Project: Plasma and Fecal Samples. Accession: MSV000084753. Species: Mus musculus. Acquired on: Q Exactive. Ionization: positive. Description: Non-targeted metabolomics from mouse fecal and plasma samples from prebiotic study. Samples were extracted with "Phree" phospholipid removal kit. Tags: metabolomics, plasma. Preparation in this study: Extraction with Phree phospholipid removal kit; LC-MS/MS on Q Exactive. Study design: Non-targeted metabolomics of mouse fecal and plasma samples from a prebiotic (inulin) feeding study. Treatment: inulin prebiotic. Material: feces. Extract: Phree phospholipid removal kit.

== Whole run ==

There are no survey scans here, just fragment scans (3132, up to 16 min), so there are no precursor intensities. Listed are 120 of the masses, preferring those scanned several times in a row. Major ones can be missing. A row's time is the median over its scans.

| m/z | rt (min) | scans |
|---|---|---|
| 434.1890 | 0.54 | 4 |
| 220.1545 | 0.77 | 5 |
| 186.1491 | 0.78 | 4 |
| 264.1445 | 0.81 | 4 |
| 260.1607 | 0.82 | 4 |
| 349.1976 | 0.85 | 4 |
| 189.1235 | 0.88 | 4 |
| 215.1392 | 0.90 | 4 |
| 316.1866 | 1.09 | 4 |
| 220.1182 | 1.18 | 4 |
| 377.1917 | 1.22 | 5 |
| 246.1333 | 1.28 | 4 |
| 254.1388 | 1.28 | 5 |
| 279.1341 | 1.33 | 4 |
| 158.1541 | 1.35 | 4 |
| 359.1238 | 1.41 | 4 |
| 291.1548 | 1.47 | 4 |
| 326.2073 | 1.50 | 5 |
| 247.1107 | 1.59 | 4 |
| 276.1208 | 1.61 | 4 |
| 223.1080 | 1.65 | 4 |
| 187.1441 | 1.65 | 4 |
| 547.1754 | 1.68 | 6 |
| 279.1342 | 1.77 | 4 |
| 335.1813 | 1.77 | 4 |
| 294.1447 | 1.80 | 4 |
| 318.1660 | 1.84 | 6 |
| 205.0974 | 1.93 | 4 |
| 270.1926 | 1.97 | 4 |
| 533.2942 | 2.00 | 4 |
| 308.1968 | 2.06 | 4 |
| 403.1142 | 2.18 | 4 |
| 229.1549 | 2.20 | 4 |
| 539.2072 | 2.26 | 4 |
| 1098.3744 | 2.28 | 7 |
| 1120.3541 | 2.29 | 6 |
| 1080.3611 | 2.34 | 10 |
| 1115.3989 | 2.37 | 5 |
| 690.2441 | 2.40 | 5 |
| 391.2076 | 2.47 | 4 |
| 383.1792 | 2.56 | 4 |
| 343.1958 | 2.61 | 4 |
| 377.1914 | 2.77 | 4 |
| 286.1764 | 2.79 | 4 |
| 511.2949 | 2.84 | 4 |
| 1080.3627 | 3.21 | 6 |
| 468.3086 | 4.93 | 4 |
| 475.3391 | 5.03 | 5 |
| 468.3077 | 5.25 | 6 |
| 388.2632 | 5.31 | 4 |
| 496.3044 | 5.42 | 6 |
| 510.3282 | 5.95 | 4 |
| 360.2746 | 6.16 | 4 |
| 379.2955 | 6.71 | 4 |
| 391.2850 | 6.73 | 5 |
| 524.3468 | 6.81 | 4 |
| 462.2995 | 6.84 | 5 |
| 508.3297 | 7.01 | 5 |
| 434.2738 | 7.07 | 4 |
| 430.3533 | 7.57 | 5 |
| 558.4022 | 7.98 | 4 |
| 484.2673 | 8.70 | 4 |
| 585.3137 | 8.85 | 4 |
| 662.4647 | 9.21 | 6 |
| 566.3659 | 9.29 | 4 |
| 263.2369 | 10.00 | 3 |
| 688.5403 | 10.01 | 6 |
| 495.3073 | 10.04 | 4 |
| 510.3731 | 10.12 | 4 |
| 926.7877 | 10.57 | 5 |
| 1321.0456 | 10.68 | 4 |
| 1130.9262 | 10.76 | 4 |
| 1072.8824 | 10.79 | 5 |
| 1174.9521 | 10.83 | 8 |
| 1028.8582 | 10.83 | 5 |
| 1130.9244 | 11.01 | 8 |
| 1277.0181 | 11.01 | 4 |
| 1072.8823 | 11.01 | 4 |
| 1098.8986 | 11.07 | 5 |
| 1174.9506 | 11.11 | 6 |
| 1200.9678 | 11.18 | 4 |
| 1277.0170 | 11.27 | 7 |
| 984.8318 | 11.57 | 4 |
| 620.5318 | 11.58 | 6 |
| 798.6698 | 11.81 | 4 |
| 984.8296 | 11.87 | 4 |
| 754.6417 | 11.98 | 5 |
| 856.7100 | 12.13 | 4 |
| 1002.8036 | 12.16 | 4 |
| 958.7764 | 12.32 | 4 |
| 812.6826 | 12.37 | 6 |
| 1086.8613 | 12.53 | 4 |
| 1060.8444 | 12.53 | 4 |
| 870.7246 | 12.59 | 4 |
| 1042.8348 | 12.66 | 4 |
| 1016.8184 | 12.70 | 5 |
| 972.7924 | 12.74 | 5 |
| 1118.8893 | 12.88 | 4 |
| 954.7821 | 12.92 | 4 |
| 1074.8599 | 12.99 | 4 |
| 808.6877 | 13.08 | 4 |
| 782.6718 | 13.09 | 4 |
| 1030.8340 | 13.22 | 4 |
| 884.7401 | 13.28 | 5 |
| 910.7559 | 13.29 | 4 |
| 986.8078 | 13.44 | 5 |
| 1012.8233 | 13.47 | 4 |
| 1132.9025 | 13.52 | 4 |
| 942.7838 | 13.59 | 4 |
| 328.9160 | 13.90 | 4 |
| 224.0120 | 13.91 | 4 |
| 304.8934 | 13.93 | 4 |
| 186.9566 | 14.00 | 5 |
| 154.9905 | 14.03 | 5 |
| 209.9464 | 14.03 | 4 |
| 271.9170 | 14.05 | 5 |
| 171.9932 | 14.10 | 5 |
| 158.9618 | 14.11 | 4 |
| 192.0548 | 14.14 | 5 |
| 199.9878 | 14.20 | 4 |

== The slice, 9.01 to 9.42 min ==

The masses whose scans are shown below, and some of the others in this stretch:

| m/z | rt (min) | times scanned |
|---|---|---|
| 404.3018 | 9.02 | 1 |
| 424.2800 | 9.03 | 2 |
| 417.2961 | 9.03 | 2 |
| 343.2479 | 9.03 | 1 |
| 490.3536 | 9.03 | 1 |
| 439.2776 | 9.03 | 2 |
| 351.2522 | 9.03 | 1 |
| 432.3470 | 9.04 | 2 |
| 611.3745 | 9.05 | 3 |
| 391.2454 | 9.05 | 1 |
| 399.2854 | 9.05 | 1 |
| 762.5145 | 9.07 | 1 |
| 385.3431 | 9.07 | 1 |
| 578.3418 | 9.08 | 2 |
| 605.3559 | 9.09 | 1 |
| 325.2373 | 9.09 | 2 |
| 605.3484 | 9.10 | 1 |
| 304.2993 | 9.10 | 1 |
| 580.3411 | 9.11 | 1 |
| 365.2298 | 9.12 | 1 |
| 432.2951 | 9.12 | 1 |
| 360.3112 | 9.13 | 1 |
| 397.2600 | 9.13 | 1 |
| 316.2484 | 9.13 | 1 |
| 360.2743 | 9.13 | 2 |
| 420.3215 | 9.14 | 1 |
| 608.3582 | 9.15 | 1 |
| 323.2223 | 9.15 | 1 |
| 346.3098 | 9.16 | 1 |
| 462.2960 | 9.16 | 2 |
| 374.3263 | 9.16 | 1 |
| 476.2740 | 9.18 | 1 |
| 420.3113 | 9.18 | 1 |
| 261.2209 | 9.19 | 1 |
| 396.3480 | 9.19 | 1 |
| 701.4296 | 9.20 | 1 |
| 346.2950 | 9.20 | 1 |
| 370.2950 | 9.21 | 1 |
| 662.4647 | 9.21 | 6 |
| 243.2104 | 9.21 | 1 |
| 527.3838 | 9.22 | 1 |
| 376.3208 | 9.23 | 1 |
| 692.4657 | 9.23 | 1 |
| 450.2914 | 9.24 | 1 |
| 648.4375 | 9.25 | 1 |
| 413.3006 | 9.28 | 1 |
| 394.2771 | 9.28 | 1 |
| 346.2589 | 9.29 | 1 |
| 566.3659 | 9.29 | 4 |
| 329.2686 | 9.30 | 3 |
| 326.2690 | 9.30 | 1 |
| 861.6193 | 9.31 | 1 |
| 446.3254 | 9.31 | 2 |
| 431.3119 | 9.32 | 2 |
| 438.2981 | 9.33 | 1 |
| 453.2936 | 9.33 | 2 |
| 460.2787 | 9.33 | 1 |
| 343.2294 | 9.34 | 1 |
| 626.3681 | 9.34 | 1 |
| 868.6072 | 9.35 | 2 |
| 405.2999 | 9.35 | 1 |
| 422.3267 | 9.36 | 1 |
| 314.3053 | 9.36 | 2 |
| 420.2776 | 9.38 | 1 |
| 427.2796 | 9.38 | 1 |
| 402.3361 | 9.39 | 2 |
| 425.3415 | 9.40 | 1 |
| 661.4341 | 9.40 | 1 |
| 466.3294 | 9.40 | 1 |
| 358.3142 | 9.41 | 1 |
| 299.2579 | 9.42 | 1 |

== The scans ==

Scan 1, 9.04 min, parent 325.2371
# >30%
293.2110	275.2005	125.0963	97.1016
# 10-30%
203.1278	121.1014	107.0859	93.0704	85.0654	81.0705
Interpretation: The ion is C19H33O4+. (p = 1.00).
Assigned peaks:
  81.0705 C6H9+
  85.0654 C5H9O+
  93.0704 C7H9+
  97.1016 C7H13+
  107.0859 C8H11+
  121.1014 C9H13+
  125.0963 C8H13O+
  203.1278 C10H19O4+
  275.2005 C18H27O2+
  293.2110 C18H29O3+

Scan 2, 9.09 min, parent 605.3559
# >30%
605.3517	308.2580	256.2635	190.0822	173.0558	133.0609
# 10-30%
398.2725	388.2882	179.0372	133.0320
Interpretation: By mass alone: 173.0558 C6H9N2O4+.

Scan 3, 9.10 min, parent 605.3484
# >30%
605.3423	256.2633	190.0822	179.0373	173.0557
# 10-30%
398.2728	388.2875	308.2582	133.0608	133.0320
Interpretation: By mass alone: 173.0557 C6H9N2O4+.

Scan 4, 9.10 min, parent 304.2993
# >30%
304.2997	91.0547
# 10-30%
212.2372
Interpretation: The ion is C21H38N+. (p = 1.00). Likely class: Benzene and substituted derivatives.
Assigned peaks:
  91.0547 C7H7+
  212.2372 C14H30N+
  304.2997 C21H38N+ (precursor)

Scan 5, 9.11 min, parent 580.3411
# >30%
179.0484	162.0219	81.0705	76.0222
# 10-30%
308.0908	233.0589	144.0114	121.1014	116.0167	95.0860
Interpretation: Best ion formula, uncertain: C30H50N3O6S+. (p = 0.89). Likely class: Carboxylic acids and derivatives.
Assigned peaks:
  76.0222 C2H6NS+
  81.0705 C6H9+
  95.0860 C7H11+
  116.0167 C4H6NOS+
  121.1014 C9H13+
  144.0114 C5H6NO2S+
  162.0219 C5H8NO3S+
  179.0484 C5H11N2O3S+
  233.0589 C8H13N2O4S+
  308.0908 C10H18N3O6S+

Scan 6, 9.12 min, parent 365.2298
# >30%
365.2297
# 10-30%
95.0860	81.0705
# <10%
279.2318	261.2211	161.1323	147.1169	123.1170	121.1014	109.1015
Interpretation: By mass alone: 161.1323 C12H17+, 147.1169 C11H15+, 123.1170 C9H15+, 121.1014 C9H13+, 109.1015 C8H13+, 95.0860 C7H11+, 81.0705 C6H9+. Candidate ion formulas, none certain: C19H34NaO5+ 0.13.

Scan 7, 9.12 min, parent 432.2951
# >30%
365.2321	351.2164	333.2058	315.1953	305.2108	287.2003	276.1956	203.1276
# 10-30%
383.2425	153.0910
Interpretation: Ion C22H42NO7+, likely [M+NH4]+ of C22H38O7; structure open. (p = 0.95).
Assigned peaks:
  153.0910 C9H13O2+
  203.1276 C10H19O4+
  287.2003 C19H27O2+
  305.2108 C19H29O3+
  315.1953 C20H27O3+
  333.2058 C20H29O4+
  351.2164 C20H31O5+
  365.2321 C21H33O5+
  383.2425 C21H35O6+

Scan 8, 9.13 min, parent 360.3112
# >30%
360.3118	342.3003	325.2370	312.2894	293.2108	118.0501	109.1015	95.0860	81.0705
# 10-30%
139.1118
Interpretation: Ion C20H42NO4+, likely [M+H]+ of C20H41NO4; structure open. (p = 0.71).
Assigned peaks:
  81.0705 C6H9+
  95.0860 C7H11+
  109.1015 C8H13+
  118.0501 C4H8NO3+
  139.1118 C9H15O+
  312.2894 C19H38NO2+
  342.3003 C20H40NO3+
  360.3118 C20H42NO4+ (precursor)

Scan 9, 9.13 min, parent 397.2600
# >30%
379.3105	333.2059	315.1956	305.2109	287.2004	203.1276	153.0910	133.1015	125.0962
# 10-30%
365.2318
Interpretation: By mass alone: 133.1015 C10H13+, 125.0962 C8H13O+.

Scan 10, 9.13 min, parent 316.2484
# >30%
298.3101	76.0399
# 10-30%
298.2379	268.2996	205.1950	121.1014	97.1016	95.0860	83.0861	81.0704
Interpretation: The ion is C17H34NO4+. (p = 1.00). Likely class: Carboxylic acids and derivatives.
Assigned peaks:
  76.0399 C2H6NO2+
  81.0704 C6H9+
  83.0861 C6H11+
  95.0860 C7H11+
  97.1016 C7H13+
  121.1014 C9H13+
  205.1950 C15H25+
  298.2379 C17H32NO3+

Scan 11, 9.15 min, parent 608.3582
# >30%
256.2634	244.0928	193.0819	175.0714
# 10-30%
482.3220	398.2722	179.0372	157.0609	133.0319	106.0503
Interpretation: By mass alone: 157.0609 C6H9N2O3+, 106.0503 C3H8NO3+.

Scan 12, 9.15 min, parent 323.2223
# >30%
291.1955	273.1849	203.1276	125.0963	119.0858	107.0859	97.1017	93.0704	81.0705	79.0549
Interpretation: The ion is C19H31O4+. (p = 1.00).
Assigned peaks:
  79.0549 C6H7+
  81.0705 C6H9+
  93.0704 C7H9+
  97.1017 C7H13+
  107.0859 C8H11+
  119.0858 C9H11+
  125.0963 C8H13O+
  203.1276 C10H19O4+
  273.1849 C18H25O2+
  291.1955 C18H27O3+

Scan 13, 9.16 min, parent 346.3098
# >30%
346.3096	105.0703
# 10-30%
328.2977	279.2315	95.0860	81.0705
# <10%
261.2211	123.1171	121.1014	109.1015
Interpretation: The ion is C23H40NO+. (p = 0.96).
Assigned peaks:
  81.0705 C6H9+
  95.0860 C7H11+
  105.0703 C8H9+
  109.1015 C8H13+
  121.1014 C9H13+
  123.1171 C9H15+
  261.2211 C18H29O+
  346.3096 C23H40NO+ (precursor)

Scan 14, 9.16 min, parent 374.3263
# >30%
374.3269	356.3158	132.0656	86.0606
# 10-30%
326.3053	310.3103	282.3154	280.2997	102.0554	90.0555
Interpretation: Ion C21H44NO4+, likely [M+H]+ of C21H43NO4; structure open. (p = 0.99). Likely class: Carboxylic acids and derivatives.
Candidates for C21H43NO4 [M+H]+, with the chance of each:
  CCCCCCCCCCCCCCCC(O)C(CO)NC(C)C(=O)O (in silico), p=0.20
  other, p=0.80
Assigned peaks:
  86.0606 C4H8NO+
  90.0555 C3H8NO2+
  102.0554 C4H8NO2+
  132.0656 C5H10NO3+
  280.2997 C19H38N+
  282.3154 C19H40N+
  310.3103 C20H40NO+
  326.3053 C20H40NO2+
  356.3158 C21H42NO3+
  374.3269 C21H44NO4+ (precursor)

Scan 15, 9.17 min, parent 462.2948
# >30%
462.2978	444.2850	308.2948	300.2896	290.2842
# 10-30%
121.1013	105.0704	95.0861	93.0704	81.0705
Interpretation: Neutral losses: H2O to 444.2850. By mass alone: 121.1013 C9H13+, 105.0704 C8H9+, 95.0861 C7H11+, 93.0704 C7H9+, 81.0705 C6H9+. Candidate ion formulas, none certain: C25H40N3O5+ 0.35.

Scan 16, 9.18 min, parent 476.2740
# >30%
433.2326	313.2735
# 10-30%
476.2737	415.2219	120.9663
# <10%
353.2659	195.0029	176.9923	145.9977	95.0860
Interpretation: Lipid LPE 16:0 (C21H44NO7P, [M+Na]+), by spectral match. Belongs to lysophosphatidylethanolamine.
Assigned peaks:
  95.0860 C7H11+
  145.9977 C2H6NNaO3P+
  176.9923 C3H7NaO5P+
  195.0029 C3H9NaO6P+
  313.2735 C19H37O3+
  353.2659 C19H38NaO4+
  415.2219 C19H37NaO6P+
  433.2326 C19H39NaO7P+
  476.2737 C21H44NNaO7P+ (precursor)

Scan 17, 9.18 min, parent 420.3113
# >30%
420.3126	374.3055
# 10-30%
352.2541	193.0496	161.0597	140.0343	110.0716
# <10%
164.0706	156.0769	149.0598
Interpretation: Ion C25H42NO4+, likely [M+H]+ of C25H41NO4; structure open. (p = 0.88).
Candidates for C25H41NO4 [M+H]+, with the chance of each:
  CCCCCCCCCCCCCCCC1NC(C(=O)O)Cc2cc(O)c(O)cc21 (in silico), p=0.16
  other, p=0.84
Assigned peaks:
  140.0343 C6H6NO3+
  149.0598 C9H9O2+
  161.0597 C10H9O2+
  164.0706 C9H10NO2+
  193.0496 C10H9O4+
  374.3055 C24H40NO2+
  420.3126 C25H42NO4+ (precursor)

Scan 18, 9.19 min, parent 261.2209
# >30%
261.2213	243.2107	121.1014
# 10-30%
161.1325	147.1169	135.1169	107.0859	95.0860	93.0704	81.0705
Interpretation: The ion is C18H29O+. (p = 1.00).
Assigned peaks:
  81.0705 C6H9+
  93.0704 C7H9+
  95.0860 C7H11+
  107.0859 C8H11+
  121.1014 C9H13+
  135.1169 C10H15+
  147.1169 C11H15+
  161.1325 C12H17+
  243.2107 C18H27+
  261.2213 C18H29O+ (precursor)

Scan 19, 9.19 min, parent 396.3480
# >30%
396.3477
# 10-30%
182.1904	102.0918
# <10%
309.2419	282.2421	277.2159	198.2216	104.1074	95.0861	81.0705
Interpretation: The ion is C24H46NO3+. (p = 0.99).
Assigned peaks:
  81.0705 C6H9+
  95.0861 C7H11+
  102.0918 C5H12NO+
  104.1074 C5H14NO+
  182.1904 C12H24N+
  198.2216 C13H28N+
  282.2421 C17H32NO2+
  309.2419 C19H33O3+
  396.3477 C24H46NO3+ (precursor)

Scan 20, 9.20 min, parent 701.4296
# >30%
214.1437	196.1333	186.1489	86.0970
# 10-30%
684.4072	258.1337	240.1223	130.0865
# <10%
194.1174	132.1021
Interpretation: Ion C34H61N4O11+, likely [M+NH4]+ of C34H57N3O11; structure open. (p = 0.93). Likely class: Peptidomimetics.
Candidates for C34H57N3O11 [M+NH4]+, with the chance of each:
  CCC(C(=O)O)C1C(=O)OC(C(C)C)C(=O)N(C)C(C(C)C)C(=O)OC(C(C)C)C(=O)N(C)C(C(C)C)C(=O)OC(C(C)C)C(=O)N1C (in silico), p=0.06
  CC(C)C1OC(=O)C(C(C)C)N(C)C(=O)C(C(C)C)OC(=O)C(C(C)CC(=O)O)N(C)C(=O)C(C(C)C)OC(=O)C(C(C)C)N(C)C1=O (in silico), p=0.04
  CCC(C(=O)O)C1OC(=O)C(C(C)C)N(C)C(=O)C(C(C)C)OC(=O)C(C(C)C)N(C)C(=O)C(C(C)C)OC(=O)C(C(C)C)N(C)C1=O (in silico), p=0.03
  other, p=0.87
Assigned peaks:
  86.0970 C5H12N+
  130.0865 C6H12NO2+
  132.1021 C6H14NO2+
  186.1489 C10H20NO2+
  194.1174 C11H16NO2+
  196.1333 C11H18NO2+
  214.1437 C11H20NO3+
  240.1223 C10H16N4O3+•
  258.1337 C12H20NO5+
  684.4072 C34H58N3O11+

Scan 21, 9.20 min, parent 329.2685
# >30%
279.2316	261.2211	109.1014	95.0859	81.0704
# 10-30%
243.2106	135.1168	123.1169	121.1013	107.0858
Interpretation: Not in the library, but it fragments like 8-hydroxy-8-(3-octyloxiran-2-yl)octanoic acid (CCCCCCCCC1OC1C(O)CCCCCCC(=O)O) offset by +14.0157 = +CH2. That gives C19H36O4 ([M+H]+). The scaffold is a hypothesis.
Assigned peaks:
  81.0704 C6H9+
  95.0859 C7H11+
  107.0858 C8H11+
  109.1014 C8H13+
  121.1013 C9H13+
  123.1169 C9H15+
  135.1168 C10H15+
  243.2106 C18H27+
  261.2211 C18H29O+
  279.2316 C18H31O2+

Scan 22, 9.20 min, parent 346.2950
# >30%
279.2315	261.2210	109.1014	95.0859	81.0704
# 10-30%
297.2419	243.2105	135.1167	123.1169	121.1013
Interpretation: Ion C19H40NO4+, likely [M+NH4]+ of C19H36O4; structure open. (p = 0.98).
Assigned peaks:
  81.0704 C6H9+
  95.0859 C7H11+
  109.1014 C8H13+
  121.1013 C9H13+
  123.1169 C9H15+
  135.1167 C10H15+
  243.2105 C18H27+
  261.2210 C18H29O+
  279.2315 C18H31O2+
  297.2419 C18H33O3+

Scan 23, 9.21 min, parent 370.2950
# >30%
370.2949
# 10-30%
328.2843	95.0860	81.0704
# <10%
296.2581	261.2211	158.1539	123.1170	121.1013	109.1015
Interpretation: The ion is C21H40NO4+. (p = 0.98).
Assigned peaks:
  81.0704 C6H9+
  95.0860 C7H11+
  109.1015 C8H13+
  121.1013 C9H13+
  123.1170 C9H15+
  158.1539 C9H20NO+
  261.2211 C18H29O+
  296.2581 C18H34NO2+
  328.2843 C19H38NO3+
  370.2949 C21H40NO4+ (precursor)

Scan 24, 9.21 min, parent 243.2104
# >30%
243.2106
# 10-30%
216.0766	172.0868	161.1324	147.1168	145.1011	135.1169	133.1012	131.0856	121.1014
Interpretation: Best ion formula, uncertain: C18H27+. (p = 0.70).
Assigned peaks:
  121.1014 C9H13+
  131.0856 C10H11+
  133.1012 C10H13+
  135.1169 C10H15+
  145.1011 C11H13+
  147.1168 C11H15+
  161.1324 C12H17+
  243.2106 C18H27+ (precursor)

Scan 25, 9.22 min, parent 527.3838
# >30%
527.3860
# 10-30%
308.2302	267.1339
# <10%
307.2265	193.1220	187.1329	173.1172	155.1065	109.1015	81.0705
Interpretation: By mass alone: 109.1015 C8H13+, 81.0705 C6H9+.

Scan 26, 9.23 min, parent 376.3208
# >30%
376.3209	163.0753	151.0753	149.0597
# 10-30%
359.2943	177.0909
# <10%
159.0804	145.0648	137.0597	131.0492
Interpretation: The ion is C24H42NO2+. (p = 1.00). Likely class: Carboxylic acids and derivatives.
Assigned peaks:
  131.0492 C9H7O+
  137.0597 C8H9O2+
  145.0648 C10H9O+
  149.0597 C9H9O2+
  151.0753 C9H11O2+
  159.0804 C11H11O+
  163.0753 C10H11O2+
  177.0909 C11H13O2+
  359.2943 C24H39O2+
  376.3209 C24H42NO2+ (precursor)

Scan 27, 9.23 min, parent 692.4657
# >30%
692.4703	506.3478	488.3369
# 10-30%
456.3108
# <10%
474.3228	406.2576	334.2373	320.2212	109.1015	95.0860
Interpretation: Candidate ion formulas, none certain: C39H67NO7P+ 0.65. If right, neutral C39H66NO7P, [M+H]+. Assuming C39H67NO7P+: assigned ions: 334.2373 C20H32NO3+, 320.2212 C19H30NO3+, 109.1015 C8H13+.

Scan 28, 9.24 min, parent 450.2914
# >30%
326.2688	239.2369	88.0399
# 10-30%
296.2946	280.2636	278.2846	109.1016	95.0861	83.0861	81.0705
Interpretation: By mass alone: 109.1016 C8H13+, 95.0861 C7H11+, 88.0399 C3H6NO2+, 83.0861 C6H11+, 81.0705 C6H9+.

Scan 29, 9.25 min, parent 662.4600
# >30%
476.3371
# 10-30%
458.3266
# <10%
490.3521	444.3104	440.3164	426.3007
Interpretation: Candidate ion formulas, none certain: C38H64NO8+ 0.28.

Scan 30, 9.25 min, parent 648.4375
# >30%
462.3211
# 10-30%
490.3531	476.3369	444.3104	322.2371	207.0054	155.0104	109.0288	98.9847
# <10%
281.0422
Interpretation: By mass alone: 109.0288 C6H5O2+.

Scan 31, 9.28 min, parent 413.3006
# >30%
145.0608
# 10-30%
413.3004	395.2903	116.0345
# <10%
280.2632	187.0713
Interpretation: Best ion formula, uncertain: C20H46O6P+. May be an in-source fragment. Some main peaks are unassigned, so the spectrum may be mixed.

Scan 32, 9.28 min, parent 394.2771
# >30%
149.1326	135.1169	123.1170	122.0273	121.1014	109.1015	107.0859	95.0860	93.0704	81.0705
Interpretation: Tentatively S-geranylgeranyl-cysteine, CC(C)=CCCC(C)=CCCC(C)=CCCC(C)=CCSCC(N)C(=O)O (C23H39NO2S, [M+H]+). (p = 0.59). Likely class: Prenol lipids.
Candidates for C23H39NO2S [M+H]+, with the chance of each:
  S-geranylgeranyl-cysteine, CC(C)=CCCC(C)=CCCC(C)=CCCC(C)=CCSCC(N)C(=O)O, p=0.59
  CC(C)=CCCC(C)=CCC(C=C(C)CCC=C(C)C)SCC(N)C(=O)O, p=0.06
  CC(C)=CCCC(C)=CCCC(C)=CCCC(C)=CCNC(CS)C(=O)O, p=0.05
  CC(C)=CCCC(C)=CCCC(C)=CCCC(C)=CCOC(=O)C(N)CS, p=0.03
  other, p=0.27
Assigned peaks:
  81.0705 C6H9+
  93.0704 C7H9+
  95.0860 C7H11+
  107.0859 C8H11+
  109.1015 C8H13+
  121.1014 C9H13+
  122.0273 C3H8NO2S+
  123.1170 C9H15+
  135.1169 C10H15+
  149.1326 C11H17+

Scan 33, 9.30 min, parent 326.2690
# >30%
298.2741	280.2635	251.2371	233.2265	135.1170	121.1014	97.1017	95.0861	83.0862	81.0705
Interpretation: The ion is C19H36NO3+. (p = 1.00). Likely class: Carboxylic acids and derivatives.
Assigned peaks:
  81.0705 C6H9+
  83.0862 C6H11+
  95.0861 C7H11+
  97.1017 C7H13+
  121.1014 C9H13+
  135.1170 C10H15+
  233.2265 C17H29+
  251.2371 C17H31O+
  280.2635 C18H34NO+
  298.2741 C18H36NO2+

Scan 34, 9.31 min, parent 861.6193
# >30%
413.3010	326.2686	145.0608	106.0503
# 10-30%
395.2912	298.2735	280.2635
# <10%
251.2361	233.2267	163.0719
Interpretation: The ion is C44H85N4O12+. (p = 0.98). Likely class: Carboxylic acids and derivatives.
Assigned peaks:
  106.0503 C3H8NO3+
  145.0608 C5H9N2O3+
  163.0719 C5H11N2O4+
  233.2267 C17H29+
  280.2635 C18H34NO+
  326.2686 C19H36NO3+
  395.2912 C22H39N2O4+
  413.3010 C22H41N2O5+

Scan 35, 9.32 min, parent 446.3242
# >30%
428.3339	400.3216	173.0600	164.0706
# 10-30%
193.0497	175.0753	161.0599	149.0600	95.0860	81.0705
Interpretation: By mass alone: 95.0860 C7H11+, 81.0705 C6H9+.

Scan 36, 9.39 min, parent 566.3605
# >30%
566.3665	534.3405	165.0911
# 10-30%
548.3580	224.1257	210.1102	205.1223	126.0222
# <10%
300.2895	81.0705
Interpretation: By mass alone: 81.0705 C6H9+.

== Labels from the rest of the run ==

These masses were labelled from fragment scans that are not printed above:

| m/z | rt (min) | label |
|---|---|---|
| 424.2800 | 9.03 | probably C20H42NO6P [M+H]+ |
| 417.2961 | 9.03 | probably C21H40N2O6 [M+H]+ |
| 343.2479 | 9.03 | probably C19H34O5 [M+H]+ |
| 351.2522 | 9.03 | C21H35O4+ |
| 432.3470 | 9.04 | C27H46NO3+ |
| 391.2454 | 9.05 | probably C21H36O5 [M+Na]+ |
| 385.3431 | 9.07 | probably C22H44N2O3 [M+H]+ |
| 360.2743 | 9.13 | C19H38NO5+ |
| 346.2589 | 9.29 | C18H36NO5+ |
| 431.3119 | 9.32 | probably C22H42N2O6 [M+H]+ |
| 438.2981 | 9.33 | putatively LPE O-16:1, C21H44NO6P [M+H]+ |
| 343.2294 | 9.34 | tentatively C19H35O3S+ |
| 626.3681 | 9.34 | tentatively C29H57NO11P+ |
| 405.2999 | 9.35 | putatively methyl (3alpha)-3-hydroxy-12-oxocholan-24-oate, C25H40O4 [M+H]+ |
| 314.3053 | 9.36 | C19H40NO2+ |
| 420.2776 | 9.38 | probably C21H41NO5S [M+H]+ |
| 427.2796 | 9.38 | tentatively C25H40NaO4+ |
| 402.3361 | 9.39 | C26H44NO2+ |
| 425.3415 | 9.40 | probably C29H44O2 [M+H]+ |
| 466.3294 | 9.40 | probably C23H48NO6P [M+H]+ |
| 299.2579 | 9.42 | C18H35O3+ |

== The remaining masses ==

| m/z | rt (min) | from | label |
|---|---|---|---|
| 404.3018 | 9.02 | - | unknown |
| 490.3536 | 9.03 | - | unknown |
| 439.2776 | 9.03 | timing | probably [M+Na]+ of the molecule that gives 417.2961 (C21H40N2O6) |
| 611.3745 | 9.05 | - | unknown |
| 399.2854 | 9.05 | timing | probably [M+H-H2O]+ of the molecule that gives 417.2961 (C21H40N2O6) |
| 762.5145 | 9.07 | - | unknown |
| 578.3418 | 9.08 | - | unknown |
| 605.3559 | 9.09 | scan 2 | unknown |
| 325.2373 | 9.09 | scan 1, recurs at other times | C19H33O4+ (perhaps background, or a peak's tail) |
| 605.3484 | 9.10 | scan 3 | unknown |
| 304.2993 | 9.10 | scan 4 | C21H38N+ |
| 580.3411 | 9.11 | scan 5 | tentatively C30H50N3O6S+ |
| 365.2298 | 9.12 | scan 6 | unknown |
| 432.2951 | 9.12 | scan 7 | probably C22H38O7 [M+NH4]+ |
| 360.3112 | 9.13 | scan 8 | probably C20H41NO4 [M+H]+ |
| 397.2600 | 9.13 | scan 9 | unknown |
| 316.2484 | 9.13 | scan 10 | C17H34NO4+ |
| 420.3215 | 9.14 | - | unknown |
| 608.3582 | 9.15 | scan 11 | unknown |
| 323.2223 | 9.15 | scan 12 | C19H31O4+ |
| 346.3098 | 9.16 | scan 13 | C23H40NO+ |
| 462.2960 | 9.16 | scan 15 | unknown |
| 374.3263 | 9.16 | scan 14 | probably C21H43NO4 [M+H]+ |
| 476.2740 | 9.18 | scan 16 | putatively LPE 16:0, C21H44NO7P [M+Na]+ |
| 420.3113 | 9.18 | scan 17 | probably C25H41NO4 [M+H]+ |
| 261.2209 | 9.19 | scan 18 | C18H29O+ |
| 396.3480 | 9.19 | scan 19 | C24H46NO3+ |
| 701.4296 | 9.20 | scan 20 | probably C34H57N3O11 [M+NH4]+ |
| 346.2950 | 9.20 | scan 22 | probably C19H36O4 [M+NH4]+ |
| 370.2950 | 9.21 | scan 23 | C21H40NO4+ |
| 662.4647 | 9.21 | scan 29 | unknown |
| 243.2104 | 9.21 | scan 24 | tentatively C18H27+ |
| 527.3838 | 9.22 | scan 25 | unknown |
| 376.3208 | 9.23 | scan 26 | C24H42NO2+ |
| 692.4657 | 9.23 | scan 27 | unknown |
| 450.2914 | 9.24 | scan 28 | unknown |
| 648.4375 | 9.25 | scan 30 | unknown |
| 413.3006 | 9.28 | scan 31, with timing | tentatively C20H46O6P+ (the spectrum may be mixed), though it may just be [M+H-H2O]+ of the molecule that gives 431.3119 (C22H42N2O6) |
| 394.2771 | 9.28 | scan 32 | tentatively S-geranylgeranyl-cysteine, C23H39NO2S [M+H]+ |
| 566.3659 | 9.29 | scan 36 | unknown |
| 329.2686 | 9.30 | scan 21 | probably C19H36O4 [M+H]+ |
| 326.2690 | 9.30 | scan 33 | C19H36NO3+ |
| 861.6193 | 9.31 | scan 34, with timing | probably [2M+H]+ of the molecule that gives 431.3119 (C22H42N2O6) |
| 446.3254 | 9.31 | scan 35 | unknown |
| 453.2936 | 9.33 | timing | probably [M+Na]+ of the molecule that gives 431.3119 (C22H42N2O6) |
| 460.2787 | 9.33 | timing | probably [M+Na]+ of the molecule that gives 438.2981 (putatively LPE O-16:1) |
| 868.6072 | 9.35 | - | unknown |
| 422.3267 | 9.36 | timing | probably [M+NH4]+ of the molecule that gives 405.2999 (C25H40O4) |
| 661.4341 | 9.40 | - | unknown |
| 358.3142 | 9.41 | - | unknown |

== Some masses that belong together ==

- At 9.03 min, 3 masses probably come from one molecule, C21H40N2O6: 417.2961 [M+H]+, 439.2776 [M+Na]+ and 399.2854 [M+H-H2O]+.
- At 9.32 min, 3 masses probably come from one molecule, C22H42N2O6: 431.3119 [M+H]+, 453.2936 [M+Na]+ and 861.6193 [2M+H]+.
- At 9.33 min, 2 masses probably come from one molecule, putatively LPE O-16:1 (C21H44NO6P): 438.2981 [M+H]+ and 460.2787 [M+Na]+.
- At 9.35 min, 2 masses probably come from one molecule, putatively methyl (3alpha)-3-hydroxy-12-oxocholan-24-oate (C25H40O4): 405.2999 [M+H]+ and 422.3267 [M+NH4]+.